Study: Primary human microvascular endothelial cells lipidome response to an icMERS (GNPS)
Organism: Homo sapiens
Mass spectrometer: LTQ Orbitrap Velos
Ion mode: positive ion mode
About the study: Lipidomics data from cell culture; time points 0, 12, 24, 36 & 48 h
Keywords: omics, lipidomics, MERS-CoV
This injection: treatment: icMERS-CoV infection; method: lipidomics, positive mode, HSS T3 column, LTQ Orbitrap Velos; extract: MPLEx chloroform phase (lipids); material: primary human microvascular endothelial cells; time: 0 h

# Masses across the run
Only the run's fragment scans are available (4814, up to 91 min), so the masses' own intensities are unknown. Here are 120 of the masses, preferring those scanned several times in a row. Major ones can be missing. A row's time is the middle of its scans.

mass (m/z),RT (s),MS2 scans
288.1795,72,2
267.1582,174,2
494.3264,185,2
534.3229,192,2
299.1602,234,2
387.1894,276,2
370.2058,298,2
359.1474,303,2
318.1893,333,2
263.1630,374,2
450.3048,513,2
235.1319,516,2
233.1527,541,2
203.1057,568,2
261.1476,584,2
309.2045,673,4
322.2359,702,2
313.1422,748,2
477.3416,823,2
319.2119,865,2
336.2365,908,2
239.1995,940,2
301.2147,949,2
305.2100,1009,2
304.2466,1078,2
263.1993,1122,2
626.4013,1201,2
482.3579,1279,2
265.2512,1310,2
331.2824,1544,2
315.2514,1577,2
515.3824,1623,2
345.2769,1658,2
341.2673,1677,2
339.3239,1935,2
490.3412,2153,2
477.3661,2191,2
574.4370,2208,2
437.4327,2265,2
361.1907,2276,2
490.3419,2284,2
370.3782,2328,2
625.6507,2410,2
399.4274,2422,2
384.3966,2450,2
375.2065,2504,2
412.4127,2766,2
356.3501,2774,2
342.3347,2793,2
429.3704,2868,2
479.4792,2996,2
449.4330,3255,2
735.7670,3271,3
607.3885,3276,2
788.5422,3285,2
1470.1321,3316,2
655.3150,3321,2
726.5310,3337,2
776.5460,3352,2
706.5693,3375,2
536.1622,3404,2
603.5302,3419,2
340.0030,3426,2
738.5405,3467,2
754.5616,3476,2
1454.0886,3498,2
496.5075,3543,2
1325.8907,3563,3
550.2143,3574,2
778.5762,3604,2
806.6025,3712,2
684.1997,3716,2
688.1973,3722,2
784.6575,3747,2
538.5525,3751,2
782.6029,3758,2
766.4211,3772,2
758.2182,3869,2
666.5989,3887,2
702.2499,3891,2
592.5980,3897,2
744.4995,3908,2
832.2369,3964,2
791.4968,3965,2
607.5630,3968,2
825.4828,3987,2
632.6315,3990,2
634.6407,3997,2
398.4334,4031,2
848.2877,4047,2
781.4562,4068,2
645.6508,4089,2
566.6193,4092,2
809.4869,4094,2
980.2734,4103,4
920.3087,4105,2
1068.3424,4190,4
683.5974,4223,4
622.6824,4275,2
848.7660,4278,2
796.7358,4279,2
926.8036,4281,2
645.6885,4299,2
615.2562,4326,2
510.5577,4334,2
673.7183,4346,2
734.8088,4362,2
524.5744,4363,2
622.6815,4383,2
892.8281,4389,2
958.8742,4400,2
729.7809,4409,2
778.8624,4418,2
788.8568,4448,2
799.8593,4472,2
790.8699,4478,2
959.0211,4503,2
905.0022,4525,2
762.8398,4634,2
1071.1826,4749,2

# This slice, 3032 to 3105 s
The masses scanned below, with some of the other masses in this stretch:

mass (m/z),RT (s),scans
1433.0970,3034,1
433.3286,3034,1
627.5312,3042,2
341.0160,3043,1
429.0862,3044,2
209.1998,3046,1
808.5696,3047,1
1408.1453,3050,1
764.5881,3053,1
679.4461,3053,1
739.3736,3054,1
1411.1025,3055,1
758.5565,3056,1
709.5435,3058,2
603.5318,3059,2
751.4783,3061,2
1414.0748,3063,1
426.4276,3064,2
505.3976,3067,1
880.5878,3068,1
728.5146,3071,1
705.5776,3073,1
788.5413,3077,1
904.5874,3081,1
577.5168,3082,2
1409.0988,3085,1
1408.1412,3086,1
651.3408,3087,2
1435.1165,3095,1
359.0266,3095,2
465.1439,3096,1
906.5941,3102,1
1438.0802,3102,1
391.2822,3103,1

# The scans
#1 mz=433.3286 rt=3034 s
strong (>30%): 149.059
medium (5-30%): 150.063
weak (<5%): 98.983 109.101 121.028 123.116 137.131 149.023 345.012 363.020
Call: Best ion formula, uncertain: C27H45O4+.
Annotated peaks:
121.028 C7H5O2+
149.059 C9H9O2+

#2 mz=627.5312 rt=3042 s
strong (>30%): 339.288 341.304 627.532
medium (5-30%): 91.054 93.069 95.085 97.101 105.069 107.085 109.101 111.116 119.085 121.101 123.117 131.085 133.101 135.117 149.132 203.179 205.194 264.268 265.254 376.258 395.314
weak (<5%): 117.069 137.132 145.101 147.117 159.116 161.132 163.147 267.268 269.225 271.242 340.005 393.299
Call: Best ion formula, uncertain: C41H71O4+.
Annotated peaks:
91.054 C7H7+
93.069 C7H9+
95.085 C7H11+
97.101 C7H13+
105.069 C8H9+
107.085 C8H11+
109.101 C8H13+
111.116 C8H15+
117.069 C9H9+
119.085 C9H11+
121.101 C9H13+
123.117 C9H15+
131.085 C10H11+
133.101 C10H13+
135.117 C10H15+
137.132 C10H17+
145.101 C11H13+
147.117 C11H15+
149.132 C11H17+
159.116 C12H15+
161.132 C12H17+
163.147 C12H19+
203.179 C15H23+
205.194 C15H25+
267.268 C18H35O+
269.225 C20H29+
271.242 C20H31+
339.288 C21H39O3+
341.304 C21H41O3+
393.299 C24H41O4+
395.314 C24H43O4+
627.532 precursor

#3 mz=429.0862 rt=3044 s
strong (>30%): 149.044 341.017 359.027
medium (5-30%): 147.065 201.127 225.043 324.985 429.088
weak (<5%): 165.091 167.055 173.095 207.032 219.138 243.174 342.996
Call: Likely siloxane background ion.

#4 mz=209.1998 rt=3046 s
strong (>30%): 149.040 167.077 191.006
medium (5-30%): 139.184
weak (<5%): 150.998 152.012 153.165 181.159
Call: Best ion formula, uncertain: C13H25N2+. This scan alone may not settle the call. Much of the strong signal is not assigned to this ion.

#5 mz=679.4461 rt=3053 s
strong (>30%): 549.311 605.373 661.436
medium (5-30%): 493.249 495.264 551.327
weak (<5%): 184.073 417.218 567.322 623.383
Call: Neutral losses: H2O to 661.436. Formula candidates: C42H64O5P+ 0.39; C32H63N4O11+ 0.11.

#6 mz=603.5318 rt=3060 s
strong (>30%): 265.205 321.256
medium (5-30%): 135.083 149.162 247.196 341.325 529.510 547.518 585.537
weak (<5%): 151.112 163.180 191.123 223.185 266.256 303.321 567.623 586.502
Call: Composition C39H71O4+; not identified further. This scan alone may not settle the call.

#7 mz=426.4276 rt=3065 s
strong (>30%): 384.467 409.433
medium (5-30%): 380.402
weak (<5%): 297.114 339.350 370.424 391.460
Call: Composition C27H56NO2+; not identified further. This scan alone may not settle the call. Much of the strong signal is not assigned to this ion.

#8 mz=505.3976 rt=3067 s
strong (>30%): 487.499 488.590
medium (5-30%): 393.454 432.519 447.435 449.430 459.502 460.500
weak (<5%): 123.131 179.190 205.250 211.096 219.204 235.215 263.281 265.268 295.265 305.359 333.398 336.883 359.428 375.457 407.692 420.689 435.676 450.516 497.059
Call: Best ion formula, uncertain: C30H53N2O4+. This scan alone may not settle the call. Much of the strong signal is not assigned to this ion.

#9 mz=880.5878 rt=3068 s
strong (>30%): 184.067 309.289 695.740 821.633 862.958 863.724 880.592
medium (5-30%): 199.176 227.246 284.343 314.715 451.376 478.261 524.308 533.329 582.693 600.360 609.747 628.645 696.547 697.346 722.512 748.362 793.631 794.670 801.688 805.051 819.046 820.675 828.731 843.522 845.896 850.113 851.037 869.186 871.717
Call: Best ion formula, uncertain: C45H87NO13P+. Much of the strong signal is not assigned to this ion.

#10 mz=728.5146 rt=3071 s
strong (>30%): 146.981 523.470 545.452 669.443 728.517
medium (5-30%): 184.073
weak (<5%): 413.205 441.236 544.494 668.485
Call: Ion C38H76NNaO8P+, likely [M+Na]+ of C38H76NO8P; structure open.
Annotated peaks:
146.981 C2H5NaO4P+
669.443 C35H67NaO8P+
728.517 precursor

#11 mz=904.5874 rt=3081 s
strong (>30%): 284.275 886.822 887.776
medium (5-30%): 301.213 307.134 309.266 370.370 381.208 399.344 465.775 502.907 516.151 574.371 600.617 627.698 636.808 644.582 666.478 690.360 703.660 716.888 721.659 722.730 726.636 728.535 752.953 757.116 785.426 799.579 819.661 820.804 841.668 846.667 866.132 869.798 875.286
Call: Best ion formula, uncertain: C47H87NO13P+. Much of the strong signal is not assigned to this ion.

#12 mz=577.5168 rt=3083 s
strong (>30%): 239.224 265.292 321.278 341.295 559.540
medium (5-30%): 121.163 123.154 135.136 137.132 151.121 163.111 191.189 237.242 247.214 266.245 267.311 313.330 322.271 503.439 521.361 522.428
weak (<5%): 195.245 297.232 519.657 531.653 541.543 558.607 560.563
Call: Best ion formula, uncertain: C37H69O4+.

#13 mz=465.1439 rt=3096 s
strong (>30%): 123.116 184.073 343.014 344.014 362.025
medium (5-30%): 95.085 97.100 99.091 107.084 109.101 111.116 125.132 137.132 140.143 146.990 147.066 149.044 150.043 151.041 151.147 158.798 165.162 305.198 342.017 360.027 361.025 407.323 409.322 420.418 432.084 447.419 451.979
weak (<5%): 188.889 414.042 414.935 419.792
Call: By mass alone: 151.147 C11H19+, 140.143 C9H18N+, 137.132 C10H17+, 125.132 C9H17+, 123.116 C9H15+, 111.116 C8H15+, 109.101 C8H13+, 99.091 C5H11N2+, 97.100 C7H13+, 95.085 C7H11+.

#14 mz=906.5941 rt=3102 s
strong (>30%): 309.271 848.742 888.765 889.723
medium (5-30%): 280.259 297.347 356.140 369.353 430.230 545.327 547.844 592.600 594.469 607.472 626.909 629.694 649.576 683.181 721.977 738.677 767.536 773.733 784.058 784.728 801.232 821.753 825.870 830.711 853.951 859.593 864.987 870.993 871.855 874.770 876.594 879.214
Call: Best ion formula, uncertain: C47H87NO13P+. The selected precursor is its M+2 isotope peak.

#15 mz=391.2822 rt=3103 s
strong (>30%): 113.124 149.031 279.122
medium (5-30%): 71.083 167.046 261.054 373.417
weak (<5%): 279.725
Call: Best ion formula, uncertain: C24H39O4+. This scan alone may not settle the call. Much of the strong signal is not assigned to this ion.

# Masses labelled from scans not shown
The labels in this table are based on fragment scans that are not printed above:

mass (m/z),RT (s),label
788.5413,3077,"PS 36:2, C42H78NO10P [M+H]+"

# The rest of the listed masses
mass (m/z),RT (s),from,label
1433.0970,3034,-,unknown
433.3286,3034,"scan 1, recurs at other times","tentatively C27H45O4+ (perhaps background, or a peak's tail)"
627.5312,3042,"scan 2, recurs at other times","tentatively C41H71O4+ (perhaps background, or a peak's tail)"
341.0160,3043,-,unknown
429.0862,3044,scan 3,probably a siloxane background ion
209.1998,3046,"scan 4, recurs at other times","tentatively C13H25N2+ (the spectrum may be mixed) (perhaps background, or a peak's tail)"
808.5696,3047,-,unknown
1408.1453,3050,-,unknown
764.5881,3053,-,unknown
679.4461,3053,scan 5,unknown
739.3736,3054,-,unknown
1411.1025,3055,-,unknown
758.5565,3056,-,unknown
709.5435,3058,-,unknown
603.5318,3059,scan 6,probably C39H71O4+
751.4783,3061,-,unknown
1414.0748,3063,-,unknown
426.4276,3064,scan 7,probably C27H56NO2+ (the spectrum may be mixed)
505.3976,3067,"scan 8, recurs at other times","tentatively C30H53N2O4+ (the spectrum may be mixed) (perhaps background, or a peak's tail)"
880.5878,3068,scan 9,tentatively C45H87NO13P+ (the spectrum may be mixed)
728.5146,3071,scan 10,probably C38H76NO8P [M+Na]+
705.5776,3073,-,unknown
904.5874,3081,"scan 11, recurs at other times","tentatively C47H87NO13P+ (the spectrum may be mixed) (perhaps background, or a peak's tail)"
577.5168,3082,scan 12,tentatively C37H69O4+
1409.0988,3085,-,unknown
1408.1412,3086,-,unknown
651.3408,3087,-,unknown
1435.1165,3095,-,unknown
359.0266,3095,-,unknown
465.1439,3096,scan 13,unknown
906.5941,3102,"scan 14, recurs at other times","perhaps an isotope peak of C47H87NO13P+ (perhaps background, or a peak's tail)"
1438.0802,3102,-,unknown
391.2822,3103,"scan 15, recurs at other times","tentatively C24H39O4+ (the spectrum may be mixed) (perhaps background, or a peak's tail)"